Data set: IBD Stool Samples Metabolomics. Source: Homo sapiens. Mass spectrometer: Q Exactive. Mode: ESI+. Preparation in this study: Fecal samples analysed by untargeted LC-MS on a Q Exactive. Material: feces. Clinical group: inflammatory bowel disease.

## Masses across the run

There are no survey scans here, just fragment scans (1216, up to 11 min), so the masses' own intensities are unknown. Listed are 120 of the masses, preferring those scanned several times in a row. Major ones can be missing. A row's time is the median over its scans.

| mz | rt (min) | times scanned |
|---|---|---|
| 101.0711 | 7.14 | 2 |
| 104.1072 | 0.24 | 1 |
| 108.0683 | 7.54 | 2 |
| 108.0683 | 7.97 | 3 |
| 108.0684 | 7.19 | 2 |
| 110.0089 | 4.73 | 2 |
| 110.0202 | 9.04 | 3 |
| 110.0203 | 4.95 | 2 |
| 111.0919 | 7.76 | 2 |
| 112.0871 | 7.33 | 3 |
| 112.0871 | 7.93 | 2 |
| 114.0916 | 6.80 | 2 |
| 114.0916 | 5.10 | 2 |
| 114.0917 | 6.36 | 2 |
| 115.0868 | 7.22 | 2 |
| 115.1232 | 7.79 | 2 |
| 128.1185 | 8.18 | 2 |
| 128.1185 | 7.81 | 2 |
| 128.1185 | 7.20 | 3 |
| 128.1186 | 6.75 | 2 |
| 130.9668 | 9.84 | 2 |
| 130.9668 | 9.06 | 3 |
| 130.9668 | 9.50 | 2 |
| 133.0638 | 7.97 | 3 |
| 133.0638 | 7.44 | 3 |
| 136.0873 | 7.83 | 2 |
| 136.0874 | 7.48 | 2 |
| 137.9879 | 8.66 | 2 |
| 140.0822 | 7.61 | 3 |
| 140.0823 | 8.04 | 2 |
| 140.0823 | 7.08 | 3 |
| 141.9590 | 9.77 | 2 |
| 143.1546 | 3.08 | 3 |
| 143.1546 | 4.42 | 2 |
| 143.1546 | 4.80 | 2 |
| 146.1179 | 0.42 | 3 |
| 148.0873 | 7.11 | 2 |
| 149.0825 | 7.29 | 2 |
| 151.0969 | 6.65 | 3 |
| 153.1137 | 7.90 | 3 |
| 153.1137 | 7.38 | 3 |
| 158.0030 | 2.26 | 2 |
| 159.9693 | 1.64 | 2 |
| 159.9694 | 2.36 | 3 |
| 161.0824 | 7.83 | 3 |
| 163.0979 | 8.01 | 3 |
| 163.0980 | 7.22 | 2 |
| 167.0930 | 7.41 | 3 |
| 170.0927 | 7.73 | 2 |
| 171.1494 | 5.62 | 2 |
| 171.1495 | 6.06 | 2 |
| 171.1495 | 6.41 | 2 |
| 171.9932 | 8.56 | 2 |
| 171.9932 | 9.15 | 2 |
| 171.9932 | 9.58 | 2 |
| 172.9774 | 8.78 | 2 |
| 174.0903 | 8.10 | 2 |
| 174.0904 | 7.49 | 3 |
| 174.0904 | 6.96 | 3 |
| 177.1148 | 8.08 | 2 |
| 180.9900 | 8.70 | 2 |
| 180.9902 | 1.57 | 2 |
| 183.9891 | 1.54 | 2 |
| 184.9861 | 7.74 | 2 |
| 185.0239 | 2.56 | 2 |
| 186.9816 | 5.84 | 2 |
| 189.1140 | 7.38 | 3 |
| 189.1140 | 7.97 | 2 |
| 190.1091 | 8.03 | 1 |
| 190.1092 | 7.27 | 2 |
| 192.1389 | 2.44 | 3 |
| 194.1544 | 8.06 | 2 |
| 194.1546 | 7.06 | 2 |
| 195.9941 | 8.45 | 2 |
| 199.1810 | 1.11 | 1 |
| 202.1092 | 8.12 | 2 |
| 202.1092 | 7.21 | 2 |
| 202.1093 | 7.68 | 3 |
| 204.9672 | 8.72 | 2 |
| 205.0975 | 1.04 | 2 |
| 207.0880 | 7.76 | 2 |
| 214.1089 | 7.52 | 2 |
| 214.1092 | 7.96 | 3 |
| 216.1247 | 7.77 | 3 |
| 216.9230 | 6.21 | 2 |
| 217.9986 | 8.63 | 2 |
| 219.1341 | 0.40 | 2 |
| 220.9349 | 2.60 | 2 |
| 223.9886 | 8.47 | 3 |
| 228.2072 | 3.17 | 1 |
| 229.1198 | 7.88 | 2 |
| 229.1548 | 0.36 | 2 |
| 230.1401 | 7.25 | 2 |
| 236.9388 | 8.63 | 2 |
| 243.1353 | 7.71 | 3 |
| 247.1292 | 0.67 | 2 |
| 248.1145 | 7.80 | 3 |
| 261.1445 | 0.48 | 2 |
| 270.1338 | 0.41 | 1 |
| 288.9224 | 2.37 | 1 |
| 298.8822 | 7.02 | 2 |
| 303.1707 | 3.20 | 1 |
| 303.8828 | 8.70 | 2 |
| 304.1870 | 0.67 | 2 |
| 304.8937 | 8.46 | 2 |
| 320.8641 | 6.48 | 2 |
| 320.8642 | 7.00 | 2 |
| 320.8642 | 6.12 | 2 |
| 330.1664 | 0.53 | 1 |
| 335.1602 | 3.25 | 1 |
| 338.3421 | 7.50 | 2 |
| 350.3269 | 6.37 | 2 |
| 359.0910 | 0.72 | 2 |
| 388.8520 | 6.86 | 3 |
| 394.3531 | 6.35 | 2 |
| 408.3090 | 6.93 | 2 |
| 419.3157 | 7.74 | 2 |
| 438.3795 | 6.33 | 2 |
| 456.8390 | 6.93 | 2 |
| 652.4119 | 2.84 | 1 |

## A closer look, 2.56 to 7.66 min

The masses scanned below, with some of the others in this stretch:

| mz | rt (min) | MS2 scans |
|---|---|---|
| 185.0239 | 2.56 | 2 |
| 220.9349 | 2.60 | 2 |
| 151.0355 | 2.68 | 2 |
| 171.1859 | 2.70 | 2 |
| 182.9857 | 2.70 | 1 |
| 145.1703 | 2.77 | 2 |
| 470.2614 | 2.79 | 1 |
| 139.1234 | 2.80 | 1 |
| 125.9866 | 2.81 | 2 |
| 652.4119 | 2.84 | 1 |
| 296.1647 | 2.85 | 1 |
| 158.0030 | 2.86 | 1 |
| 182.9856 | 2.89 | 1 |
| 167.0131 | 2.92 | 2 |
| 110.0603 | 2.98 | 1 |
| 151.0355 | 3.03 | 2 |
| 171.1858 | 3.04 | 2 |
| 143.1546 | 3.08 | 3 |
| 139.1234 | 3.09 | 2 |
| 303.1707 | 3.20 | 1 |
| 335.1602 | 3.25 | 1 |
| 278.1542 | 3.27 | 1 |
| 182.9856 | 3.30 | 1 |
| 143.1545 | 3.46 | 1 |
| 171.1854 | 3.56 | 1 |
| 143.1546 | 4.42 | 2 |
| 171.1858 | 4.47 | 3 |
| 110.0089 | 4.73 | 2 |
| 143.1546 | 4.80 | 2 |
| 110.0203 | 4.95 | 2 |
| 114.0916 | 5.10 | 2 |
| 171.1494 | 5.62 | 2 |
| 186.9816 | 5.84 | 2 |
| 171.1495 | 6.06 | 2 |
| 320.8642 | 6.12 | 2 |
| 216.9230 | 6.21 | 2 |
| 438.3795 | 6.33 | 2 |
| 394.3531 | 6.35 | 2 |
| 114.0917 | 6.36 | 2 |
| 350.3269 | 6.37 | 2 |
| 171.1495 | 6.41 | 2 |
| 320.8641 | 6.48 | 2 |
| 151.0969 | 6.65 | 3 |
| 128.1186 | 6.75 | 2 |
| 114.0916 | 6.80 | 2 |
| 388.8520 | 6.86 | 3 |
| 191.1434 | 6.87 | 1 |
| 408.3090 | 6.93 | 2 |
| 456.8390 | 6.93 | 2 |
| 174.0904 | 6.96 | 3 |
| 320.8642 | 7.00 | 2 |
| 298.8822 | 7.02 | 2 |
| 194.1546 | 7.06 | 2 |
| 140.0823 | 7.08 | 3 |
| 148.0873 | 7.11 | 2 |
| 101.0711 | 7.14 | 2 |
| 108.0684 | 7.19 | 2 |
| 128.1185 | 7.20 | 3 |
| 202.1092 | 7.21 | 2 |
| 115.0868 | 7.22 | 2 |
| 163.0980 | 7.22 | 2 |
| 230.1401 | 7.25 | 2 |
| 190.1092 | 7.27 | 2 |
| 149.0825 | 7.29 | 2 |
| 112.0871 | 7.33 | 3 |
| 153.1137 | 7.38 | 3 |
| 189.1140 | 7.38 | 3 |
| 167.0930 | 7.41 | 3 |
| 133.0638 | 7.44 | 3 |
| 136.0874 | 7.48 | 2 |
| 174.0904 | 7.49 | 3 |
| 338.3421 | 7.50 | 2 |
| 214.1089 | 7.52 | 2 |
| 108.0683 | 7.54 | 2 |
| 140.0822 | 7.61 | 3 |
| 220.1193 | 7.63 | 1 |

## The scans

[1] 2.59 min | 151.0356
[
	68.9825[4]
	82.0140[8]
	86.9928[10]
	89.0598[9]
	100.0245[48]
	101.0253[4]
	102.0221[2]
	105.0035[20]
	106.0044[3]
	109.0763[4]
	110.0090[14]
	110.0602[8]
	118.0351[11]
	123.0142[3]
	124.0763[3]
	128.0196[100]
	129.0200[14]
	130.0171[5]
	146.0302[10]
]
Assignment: Likely magnesium adduct ion: MgC5H7N2O2+. Confidence 0.79.

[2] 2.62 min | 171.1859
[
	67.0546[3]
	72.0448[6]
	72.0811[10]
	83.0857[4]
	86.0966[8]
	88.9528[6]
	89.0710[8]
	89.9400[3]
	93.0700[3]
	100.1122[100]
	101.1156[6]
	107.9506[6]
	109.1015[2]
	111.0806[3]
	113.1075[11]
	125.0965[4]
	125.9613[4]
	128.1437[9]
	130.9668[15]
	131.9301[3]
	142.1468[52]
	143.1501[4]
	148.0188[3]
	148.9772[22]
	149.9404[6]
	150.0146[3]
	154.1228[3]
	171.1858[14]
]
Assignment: C10H23N2+; most likely C10H22N2 as [M+H]+. No structure assigned. Confidence 0.88.
Assigned peaks: 171.1858: precursor; 128.1437: C8H18N+ loss of C2H5N; 113.1075: C6H13N2+ loss of C4H10; 100.1122: C6H14N+ loss of C4H9N; 86.0966: C5H12N+ loss of C5H11N; 72.0811: C4H10N+ loss of C6H13N
Possible structures for C10H22N2 [M+H]+ (probability): N,N,N',N'-tetraethylethene-1,2-diamine, CCN(C=CN(CC)CC)CC 17%; other 83%

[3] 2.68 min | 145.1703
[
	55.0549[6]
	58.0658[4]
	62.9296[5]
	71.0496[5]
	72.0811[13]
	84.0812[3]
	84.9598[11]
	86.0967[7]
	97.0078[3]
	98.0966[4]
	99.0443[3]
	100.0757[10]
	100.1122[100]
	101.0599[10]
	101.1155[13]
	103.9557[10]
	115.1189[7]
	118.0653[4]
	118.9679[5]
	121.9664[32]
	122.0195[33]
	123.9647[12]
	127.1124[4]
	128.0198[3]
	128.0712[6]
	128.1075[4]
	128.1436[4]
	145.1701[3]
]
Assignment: C8H21N2+; most likely C8H20N2 as [M+H]+. No structure assigned.

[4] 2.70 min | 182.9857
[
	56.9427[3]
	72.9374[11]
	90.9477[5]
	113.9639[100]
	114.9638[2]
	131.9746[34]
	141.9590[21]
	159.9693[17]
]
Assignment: Reads as inorganic or metal-containing ion. Confidence 0.80.

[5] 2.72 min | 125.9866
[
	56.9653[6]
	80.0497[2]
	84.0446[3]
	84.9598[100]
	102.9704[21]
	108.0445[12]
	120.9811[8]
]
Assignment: Likely calcium adduct ion: CaC3H4NO2+. Confidence 0.65.

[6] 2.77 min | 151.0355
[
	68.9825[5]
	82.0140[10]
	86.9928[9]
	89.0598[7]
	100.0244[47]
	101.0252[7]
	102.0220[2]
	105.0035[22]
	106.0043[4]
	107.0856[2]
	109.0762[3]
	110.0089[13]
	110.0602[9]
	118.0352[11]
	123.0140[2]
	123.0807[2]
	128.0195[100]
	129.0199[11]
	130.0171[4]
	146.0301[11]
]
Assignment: Likely magnesium adduct ion: MgC5H7N2O2+. Confidence 0.79.

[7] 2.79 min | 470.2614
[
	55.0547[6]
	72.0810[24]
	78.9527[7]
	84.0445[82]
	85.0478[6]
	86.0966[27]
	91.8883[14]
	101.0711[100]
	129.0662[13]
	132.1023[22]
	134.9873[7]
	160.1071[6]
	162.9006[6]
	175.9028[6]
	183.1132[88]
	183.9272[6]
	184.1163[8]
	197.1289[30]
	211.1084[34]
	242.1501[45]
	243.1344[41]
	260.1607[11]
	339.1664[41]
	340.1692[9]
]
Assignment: C21H36N5O7+; most likely C21H35N5O7 as [M+H]+. No structure assigned. Confidence 0.94. Likely class: Polypeptides.
Assigned peaks: 339.1664: C15H23N4O5+; 260.1607: C11H22N3O4+; 243.1344: C11H19N2O4+; 242.1501: C11H20N3O3+; 211.1084: C10H15N2O3+; 197.1289: C10H17N2O2+; 183.1132: C9H15N2O2+; 132.1023: C6H14NO2+; 129.0662: C5H9N2O2+; 101.0711: C4H9N2O+; 86.0966: C5H12N+; 84.0445: C4H6NO+; 72.0810: C4H10N+; 55.0547: C4H7+

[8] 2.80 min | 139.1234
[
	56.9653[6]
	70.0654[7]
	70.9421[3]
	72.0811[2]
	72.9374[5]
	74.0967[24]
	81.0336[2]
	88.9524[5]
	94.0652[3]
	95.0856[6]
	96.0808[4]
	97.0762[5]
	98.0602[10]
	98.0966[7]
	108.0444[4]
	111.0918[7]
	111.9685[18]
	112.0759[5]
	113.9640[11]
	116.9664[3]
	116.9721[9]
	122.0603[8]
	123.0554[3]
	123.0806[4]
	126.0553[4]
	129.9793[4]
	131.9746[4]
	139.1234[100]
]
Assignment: Best ion formula, uncertain: C8H15N2+. The call may need more than this one scan.

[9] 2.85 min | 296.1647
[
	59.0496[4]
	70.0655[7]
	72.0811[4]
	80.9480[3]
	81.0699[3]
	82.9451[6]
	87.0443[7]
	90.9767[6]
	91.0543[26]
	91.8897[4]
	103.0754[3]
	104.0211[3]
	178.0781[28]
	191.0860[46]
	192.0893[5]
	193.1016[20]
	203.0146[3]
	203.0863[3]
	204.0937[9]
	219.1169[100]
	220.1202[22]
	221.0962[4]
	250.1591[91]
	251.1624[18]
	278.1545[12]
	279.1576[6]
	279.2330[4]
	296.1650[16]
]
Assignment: C19H22NO2+; most likely C19H21NO2 as [M+H]+. No structure assigned. Confidence 0.98.
Assigned peaks: 296.1650: precursor; 278.1545: C19H20NO+ loss of H2O; 250.1591: C18H20N+ loss of CH2O2; 219.1169: C17H15+ loss of C2H7NO2; 193.1016: C15H13+; 191.0860: C15H11+; 178.0781: C14H10+•; 91.0543: C7H7+; 87.0443: C4H7O2+; 72.0811: C4H10N+; 70.0655: C4H8N+; 59.0496: C3H7O+
Possible structures for C19H21NO2 [M+H]+ (probability): CNCCCC1(C(=O)O)c2ccccc2Cc2ccccc21 (in silico) 8%; CNCCCC12OC(c3ccccc31)C(O)c1ccccc12 6%; other 86%

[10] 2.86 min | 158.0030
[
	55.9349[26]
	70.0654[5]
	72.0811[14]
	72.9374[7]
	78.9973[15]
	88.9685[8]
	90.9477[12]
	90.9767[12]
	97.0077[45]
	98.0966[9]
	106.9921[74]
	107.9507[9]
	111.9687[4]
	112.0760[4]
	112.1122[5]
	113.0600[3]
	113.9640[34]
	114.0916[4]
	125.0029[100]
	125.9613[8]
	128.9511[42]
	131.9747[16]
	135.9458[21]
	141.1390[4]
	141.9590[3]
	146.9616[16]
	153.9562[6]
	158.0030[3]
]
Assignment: Formula: undetermined. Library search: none.

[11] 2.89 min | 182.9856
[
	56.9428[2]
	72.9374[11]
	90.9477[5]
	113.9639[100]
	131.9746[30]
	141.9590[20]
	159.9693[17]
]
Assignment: Reads as inorganic or metal-containing ion. Confidence 0.80.

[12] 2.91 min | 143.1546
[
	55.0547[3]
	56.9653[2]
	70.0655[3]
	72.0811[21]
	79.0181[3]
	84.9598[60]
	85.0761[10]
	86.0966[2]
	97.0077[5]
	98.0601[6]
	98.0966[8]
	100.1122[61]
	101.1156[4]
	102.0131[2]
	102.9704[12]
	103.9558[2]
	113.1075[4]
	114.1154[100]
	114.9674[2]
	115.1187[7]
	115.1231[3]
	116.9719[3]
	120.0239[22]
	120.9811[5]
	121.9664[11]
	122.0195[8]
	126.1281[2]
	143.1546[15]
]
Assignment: C8H19N2+; most likely C8H18N2 as [M+H]+. No structure assigned. Confidence 0.74.
Assigned peaks: 143.1546: precursor; 100.1122: C6H14N+ loss of C2H5N; 98.0966: C6H12N+ loss of C2H7N; 85.0761: C4H9N2+ loss of C4H10; 72.0811: C4H10N+ loss of C4H9N

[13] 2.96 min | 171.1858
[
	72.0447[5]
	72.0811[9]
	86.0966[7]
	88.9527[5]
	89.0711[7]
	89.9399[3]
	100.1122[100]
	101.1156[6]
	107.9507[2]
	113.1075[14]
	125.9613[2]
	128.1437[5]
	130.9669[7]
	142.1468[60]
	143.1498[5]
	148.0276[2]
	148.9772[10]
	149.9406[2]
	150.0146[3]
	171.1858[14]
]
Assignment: C10H23N2+; most likely C10H22N2 as [M+H]+. No structure assigned. Confidence 0.89.
Assigned peaks: 171.1858: precursor; 128.1437: C8H18N+ loss of C2H5N; 113.1075: C6H13N2+ loss of C4H10; 100.1122: C6H14N+ loss of C4H9N; 86.0966: C5H12N+ loss of C5H11N; 72.0811: C4H10N+ loss of C6H13N
Possible structures for C10H22N2 [M+H]+ (probability): N,N,N',N'-tetraethylethene-1,2-diamine, CCN(C=CN(CC)CC)CC 17%; other 83%

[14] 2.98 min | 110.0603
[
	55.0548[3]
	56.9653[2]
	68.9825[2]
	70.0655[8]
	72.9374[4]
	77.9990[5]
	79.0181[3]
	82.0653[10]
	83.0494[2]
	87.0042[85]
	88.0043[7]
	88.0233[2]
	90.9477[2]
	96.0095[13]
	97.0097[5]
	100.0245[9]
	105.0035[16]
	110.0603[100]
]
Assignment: Best ion formula, uncertain: C6H8NO+. Possibly formed in the source. Some main peaks are unassigned, so the spectrum may be mixed.

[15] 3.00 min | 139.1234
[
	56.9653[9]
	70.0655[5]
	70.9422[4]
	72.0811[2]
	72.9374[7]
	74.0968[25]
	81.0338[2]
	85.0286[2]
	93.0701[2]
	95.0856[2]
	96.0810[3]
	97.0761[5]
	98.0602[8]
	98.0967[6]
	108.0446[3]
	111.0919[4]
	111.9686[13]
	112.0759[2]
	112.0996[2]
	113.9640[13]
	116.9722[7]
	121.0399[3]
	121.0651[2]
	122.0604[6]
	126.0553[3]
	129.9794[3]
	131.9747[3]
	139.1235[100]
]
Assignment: Best ion formula, uncertain: C8H15N2+. This scan alone may not settle the call.

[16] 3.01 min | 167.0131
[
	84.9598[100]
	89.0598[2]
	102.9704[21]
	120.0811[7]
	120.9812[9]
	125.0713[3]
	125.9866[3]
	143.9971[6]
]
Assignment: Reads as inorganic or metal-containing ion. Confidence 0.80.

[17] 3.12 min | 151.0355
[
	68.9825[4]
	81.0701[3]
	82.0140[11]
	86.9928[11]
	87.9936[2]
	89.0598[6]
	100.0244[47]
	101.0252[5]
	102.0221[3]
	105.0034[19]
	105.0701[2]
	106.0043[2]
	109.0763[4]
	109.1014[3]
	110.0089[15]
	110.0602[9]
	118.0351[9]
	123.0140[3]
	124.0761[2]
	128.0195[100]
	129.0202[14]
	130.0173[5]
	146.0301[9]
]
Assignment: Likely magnesium adduct ion: MgC5H7N2O2+. Confidence 0.79.

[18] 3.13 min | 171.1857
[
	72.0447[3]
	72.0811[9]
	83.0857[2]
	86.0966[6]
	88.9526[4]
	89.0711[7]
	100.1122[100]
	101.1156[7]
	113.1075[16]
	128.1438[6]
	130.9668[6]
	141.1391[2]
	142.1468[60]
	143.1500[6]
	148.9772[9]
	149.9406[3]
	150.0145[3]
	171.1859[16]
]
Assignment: C10H23N2+; most likely C10H22N2 as [M+H]+. No structure assigned. Confidence 0.89.
Assigned peaks: 171.1859: precursor; 128.1438: C8H18N+ loss of C2H5N; 113.1075: C6H13N2+ loss of C4H10; 100.1122: C6H14N+ loss of C4H9N; 86.0966: C5H12N+ loss of C5H11N; 72.0811: C4H10N+ loss of C6H13N
Possible structures for C10H22N2 [M+H]+ (probability): N,N,N',N'-tetraethylethene-1,2-diamine, CCN(C=CN(CC)CC)CC 17%; other 83%

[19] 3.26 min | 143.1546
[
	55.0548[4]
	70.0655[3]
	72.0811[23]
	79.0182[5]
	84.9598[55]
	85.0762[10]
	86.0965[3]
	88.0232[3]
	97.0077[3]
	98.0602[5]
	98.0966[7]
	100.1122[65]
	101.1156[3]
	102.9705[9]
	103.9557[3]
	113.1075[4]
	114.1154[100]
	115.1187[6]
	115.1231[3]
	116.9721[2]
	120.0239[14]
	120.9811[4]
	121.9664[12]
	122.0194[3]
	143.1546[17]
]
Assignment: C8H19N2+; most likely C8H18N2 as [M+H]+. No structure assigned. Confidence 0.74.
Assigned peaks: 143.1546: precursor; 100.1122: C6H14N+ loss of C2H5N; 98.0966: C6H12N+ loss of C2H7N; 85.0762: C4H9N2+ loss of C4H10; 72.0811: C4H10N+ loss of C4H9N

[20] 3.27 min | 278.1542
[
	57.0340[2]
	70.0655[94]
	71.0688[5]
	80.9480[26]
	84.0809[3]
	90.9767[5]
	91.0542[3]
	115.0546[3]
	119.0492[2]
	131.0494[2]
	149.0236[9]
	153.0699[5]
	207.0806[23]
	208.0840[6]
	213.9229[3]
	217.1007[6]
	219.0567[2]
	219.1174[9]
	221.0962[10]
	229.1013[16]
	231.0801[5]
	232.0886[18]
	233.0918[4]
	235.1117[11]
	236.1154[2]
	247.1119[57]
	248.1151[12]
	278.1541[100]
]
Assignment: C19H20NO+; most likely C19H19NO as [M+H]+. No structure assigned. Confidence 0.99. Likely class: Dibenzocycloheptenes.
Assigned peaks: 278.1541: precursor; 247.1119: C18H15O+ loss of CH5N; 235.1117: C17H15O+ loss of C2H5N; 232.0886: C17H12O+•; 229.1013: C18H13+; 221.0962: C16H13O+ loss of C3H7N; 219.1174: C17H15+ loss of C2H5NO; 217.1007: C17H13+ loss of C2H7NO; 207.0806: C15H11O+ loss of C4H9N; 153.0699: C12H9+; 70.0655: C4H8N+
Possible structures for C19H19NO [M+H]+ (probability): CNCCC=C1c2ccccc2C=Cc2c(O)cccc21 10%; CNCCC=C1c2ccccc2C=Cc2ccc(O)cc21 (in silico) 3%; other 87%

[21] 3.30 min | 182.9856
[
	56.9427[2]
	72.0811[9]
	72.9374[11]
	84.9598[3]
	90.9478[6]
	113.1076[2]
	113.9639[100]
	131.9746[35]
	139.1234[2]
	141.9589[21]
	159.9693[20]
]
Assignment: Reads as inorganic or metal-containing ion. Confidence 0.80.

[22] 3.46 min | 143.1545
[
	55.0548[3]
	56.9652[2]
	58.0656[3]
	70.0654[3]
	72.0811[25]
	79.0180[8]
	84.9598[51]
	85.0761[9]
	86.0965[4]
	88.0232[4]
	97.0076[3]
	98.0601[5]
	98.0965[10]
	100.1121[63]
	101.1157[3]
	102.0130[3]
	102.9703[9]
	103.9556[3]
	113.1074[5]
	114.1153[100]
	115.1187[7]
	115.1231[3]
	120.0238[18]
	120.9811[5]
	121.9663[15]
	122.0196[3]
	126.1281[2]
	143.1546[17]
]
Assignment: C8H19N2+; most likely C8H18N2 as [M+H]+. No structure assigned. Confidence 0.74.
Assigned peaks: 143.1546: precursor; 113.1074: C6H13N2+ loss of C2H6; 100.1121: C6H14N+ loss of C2H5N; 98.0965: C6H12N+ loss of C2H7N; 85.0761: C4H9N2+ loss of C4H10; 72.0811: C4H10N+ loss of C4H9N

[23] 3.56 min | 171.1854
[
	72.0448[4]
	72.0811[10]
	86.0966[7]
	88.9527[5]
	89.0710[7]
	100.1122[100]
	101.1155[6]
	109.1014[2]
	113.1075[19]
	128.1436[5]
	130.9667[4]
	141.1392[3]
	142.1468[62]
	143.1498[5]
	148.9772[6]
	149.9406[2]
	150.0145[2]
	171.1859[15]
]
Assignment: C10H23N2+; most likely C10H22N2 as [M+H]+. No structure assigned. Confidence 0.89.
Assigned peaks: 171.1859: precursor; 128.1436: C8H18N+ loss of C2H5N; 113.1075: C6H13N2+ loss of C4H10; 100.1122: C6H14N+ loss of C4H9N; 86.0966: C5H12N+ loss of C5H11N; 72.0811: C4H10N+ loss of C6H13N
Possible structures for C10H22N2 [M+H]+ (probability): N,N,N',N'-tetraethylethene-1,2-diamine, CCN(C=CN(CC)CC)CC 17%; other 83%

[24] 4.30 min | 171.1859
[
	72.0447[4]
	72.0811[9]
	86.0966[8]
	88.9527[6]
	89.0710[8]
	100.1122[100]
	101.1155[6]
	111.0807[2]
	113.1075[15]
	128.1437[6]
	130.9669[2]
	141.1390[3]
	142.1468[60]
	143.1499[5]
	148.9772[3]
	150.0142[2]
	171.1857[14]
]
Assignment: C10H23N2+; most likely C10H22N2 as [M+H]+. No structure assigned. Confidence 0.89.
Assigned peaks: 171.1857: precursor; 128.1437: C8H18N+ loss of C2H5N; 113.1075: C6H13N2+ loss of C4H10; 100.1122: C6H14N+ loss of C4H9N; 86.0966: C5H12N+ loss of C5H11N; 72.0811: C4H10N+ loss of C6H13N
Possible structures for C10H22N2 [M+H]+ (probability): N,N,N',N'-tetraethylethene-1,2-diamine, CCN(C=CN(CC)CC)CC 17%; other 83%

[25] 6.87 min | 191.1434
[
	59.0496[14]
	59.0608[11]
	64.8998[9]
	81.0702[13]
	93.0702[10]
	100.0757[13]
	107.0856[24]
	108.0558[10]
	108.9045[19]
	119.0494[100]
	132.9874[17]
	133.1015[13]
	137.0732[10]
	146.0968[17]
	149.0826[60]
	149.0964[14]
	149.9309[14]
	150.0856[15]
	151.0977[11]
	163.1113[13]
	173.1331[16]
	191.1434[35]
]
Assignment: The ion is C13H19O+. Confidence 0.96.
Assigned peaks: 191.1434: precursor; 173.1331: C13H17+ loss of H2O; 163.1113: C11H15O+ loss of C2H4; 149.0964: C10H13O+ loss of C3H6; 133.1015: C10H13+ loss of C3H6O; 119.0494: C8H7O+ loss of C5H12; 107.0856: C8H11+ loss of C5H8O; 93.0702: C7H9+ loss of C6H10O; 81.0702: C6H9+; 59.0496: C3H7O+

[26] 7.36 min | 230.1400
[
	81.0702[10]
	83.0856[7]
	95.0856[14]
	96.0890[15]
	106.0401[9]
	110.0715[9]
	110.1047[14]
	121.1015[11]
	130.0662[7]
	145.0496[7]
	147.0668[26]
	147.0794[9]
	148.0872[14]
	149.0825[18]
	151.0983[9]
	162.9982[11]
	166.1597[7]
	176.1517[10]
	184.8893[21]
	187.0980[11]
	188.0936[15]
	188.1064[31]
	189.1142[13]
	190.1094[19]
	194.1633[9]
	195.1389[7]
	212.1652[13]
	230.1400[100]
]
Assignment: The ion is C12H16N5+. Another ion of the same compound would help confirm this. Confidence 0.94.
Assigned peaks: 230.1400: precursor; 190.1094: C9H12N5+ loss of C3H4; 189.1142: C10H13N4+ loss of C2H3N; 188.1064: C10H12N4+•; 188.0936: C9H10N5+ loss of C3H6; 187.0980: C10H11N4+ loss of C2H5N; 151.0983: C7H11N4+ loss of C5H5N; 149.0825: C7H9N4+ loss of C5H7N; 148.0872: C8H10N3+ loss of C4H6N2; 147.0794: C8H9N3+•; 147.0668: C7H7N4+ loss of C5H9N; 130.0662: C9H8N+; 121.1015: C9H13+; 110.0715: C5H8N3+; 106.0401: C5H4N3+; 95.0856: C7H11+; 83.0856: C6H11+; 81.0702: C6H9+

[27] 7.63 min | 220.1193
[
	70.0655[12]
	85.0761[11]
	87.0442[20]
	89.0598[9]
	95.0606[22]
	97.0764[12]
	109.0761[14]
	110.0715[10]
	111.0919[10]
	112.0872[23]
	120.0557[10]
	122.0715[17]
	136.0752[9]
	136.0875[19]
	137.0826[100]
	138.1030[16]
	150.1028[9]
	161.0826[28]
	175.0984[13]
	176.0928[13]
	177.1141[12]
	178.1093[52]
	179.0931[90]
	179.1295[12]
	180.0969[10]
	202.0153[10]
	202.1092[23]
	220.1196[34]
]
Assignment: Best ion formula, uncertain: C10H14N5O+. Confidence 0.88.
Assigned peaks: 220.1196: precursor; 202.1092: C10H12N5+ loss of H2O; 179.0931: C8H11N4O+ loss of C2H3N; 178.1093: C8H12N5+ loss of C2H2O; 176.0928: C8H10N5+ loss of C2H4O; 175.0984: C9H11N4+ loss of CH3NO; 161.0826: C8H9N4+ loss of C2H5NO; 150.1028: C8H12N3+ loss of C2H2N2O; 138.1030: C7H12N3+ loss of C3H2N2O; 137.0826: C6H9N4+ loss of C4H5NO; 136.0875: C7H10N3+ loss of C3H4N2O; 136.0752: C8H10NO+ loss of C2H4N4; 122.0715: C6H8N3+ loss of C4H6N2O; 120.0557: C6H6N3+; 112.0872: C5H10N3+; 111.0919: C6H11N2+; 110.0715: C5H8N3+; 109.0761: C6H9N2+; 97.0764: C5H9N2+; 95.0606: C5H7N2+; 85.0761: C4H9N2+; 70.0655: C4H8N+

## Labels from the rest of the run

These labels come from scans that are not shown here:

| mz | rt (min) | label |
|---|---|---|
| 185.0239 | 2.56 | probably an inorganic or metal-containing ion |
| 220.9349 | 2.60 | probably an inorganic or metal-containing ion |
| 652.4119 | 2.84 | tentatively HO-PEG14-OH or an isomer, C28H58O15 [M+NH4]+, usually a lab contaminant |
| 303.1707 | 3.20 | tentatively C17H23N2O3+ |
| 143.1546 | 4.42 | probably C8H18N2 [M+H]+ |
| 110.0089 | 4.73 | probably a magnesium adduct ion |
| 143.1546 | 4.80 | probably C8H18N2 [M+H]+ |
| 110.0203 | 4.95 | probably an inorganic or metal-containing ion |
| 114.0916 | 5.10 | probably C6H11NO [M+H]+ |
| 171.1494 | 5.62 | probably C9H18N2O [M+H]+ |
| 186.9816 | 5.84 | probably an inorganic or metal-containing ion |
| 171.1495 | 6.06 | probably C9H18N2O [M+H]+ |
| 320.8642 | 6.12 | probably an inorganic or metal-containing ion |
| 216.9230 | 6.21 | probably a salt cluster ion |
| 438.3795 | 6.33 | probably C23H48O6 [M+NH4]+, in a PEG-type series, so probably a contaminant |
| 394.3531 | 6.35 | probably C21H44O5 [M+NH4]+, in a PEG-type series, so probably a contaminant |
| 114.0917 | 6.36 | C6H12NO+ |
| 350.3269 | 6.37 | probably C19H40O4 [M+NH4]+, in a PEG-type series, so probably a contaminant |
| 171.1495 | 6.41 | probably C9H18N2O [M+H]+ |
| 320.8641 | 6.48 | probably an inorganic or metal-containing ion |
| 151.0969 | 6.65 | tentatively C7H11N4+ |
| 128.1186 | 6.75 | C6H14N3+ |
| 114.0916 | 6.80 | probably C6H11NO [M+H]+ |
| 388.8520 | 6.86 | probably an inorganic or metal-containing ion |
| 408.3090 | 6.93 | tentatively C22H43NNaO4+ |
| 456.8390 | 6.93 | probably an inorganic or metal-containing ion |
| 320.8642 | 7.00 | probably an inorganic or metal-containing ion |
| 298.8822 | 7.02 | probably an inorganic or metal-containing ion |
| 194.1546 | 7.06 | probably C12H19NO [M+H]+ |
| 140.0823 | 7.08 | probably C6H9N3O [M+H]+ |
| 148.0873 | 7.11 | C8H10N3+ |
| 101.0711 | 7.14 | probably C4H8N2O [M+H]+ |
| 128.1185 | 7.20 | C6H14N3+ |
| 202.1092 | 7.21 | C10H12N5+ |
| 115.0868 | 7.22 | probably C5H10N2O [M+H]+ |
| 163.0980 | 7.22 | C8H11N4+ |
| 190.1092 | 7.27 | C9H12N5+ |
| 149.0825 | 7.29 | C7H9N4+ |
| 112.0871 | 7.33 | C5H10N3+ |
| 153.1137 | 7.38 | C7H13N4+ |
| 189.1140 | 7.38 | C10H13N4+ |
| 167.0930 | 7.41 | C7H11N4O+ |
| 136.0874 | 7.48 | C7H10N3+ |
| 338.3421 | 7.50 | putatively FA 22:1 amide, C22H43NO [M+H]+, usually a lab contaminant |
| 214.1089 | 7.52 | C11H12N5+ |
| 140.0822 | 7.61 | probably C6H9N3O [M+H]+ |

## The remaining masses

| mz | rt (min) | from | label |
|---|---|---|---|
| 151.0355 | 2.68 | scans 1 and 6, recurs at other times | probably a magnesium adduct ion (perhaps background, or a peak's tail) |
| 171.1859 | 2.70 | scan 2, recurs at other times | probably C10H22N2 [M+H]+ (perhaps background, or a peak's tail) |
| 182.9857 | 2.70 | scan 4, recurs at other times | probably an inorganic or metal-containing ion (perhaps background, or a peak's tail) |
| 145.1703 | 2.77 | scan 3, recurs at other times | probably C8H20N2 [M+H]+ (perhaps background, or a peak's tail) |
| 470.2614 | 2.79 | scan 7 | probably C21H35N5O7 [M+H]+ |
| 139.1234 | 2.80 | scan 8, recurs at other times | tentatively C8H15N2+ (perhaps background, or a peak's tail) |
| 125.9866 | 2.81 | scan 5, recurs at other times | probably a calcium adduct ion (perhaps background, or a peak's tail) |
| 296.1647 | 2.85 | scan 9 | probably C19H21NO2 [M+H]+ |
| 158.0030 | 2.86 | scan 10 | no label |
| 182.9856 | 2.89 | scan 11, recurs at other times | probably an inorganic or metal-containing ion (perhaps background, or a peak's tail) |
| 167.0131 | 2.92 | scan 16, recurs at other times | probably an inorganic or metal-containing ion (perhaps background, or a peak's tail) |
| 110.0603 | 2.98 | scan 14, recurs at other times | tentatively C6H8NO+ (the spectrum may be mixed) (perhaps background, or a peak's tail) |
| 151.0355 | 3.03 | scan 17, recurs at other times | probably a magnesium adduct ion (perhaps background, or a peak's tail) |
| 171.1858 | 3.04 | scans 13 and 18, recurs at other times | probably C10H22N2 [M+H]+ (perhaps background, or a peak's tail) |
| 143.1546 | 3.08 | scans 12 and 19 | probably C8H18N2 [M+H]+ |
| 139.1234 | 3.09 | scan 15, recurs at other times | tentatively C8H15N2+ (perhaps background, or a peak's tail) |
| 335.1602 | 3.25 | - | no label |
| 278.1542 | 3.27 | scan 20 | probably C19H19NO [M+H]+ |
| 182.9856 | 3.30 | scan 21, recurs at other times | probably an inorganic or metal-containing ion (perhaps background, or a peak's tail) |
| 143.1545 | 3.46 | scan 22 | probably C8H18N2 [M+H]+ |
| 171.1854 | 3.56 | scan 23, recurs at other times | probably C10H22N2 [M+H]+ (perhaps background, or a peak's tail) |
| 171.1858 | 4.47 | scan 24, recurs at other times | probably C10H22N2 [M+H]+ (perhaps background, or a peak's tail) |
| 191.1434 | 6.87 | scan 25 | C13H19O+ |
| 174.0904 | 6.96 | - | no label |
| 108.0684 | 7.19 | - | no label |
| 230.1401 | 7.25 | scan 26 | probably C12H16N5+ |
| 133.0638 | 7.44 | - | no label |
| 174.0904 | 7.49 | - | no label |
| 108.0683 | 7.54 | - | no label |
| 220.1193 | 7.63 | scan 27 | tentatively C10H14N5O+ |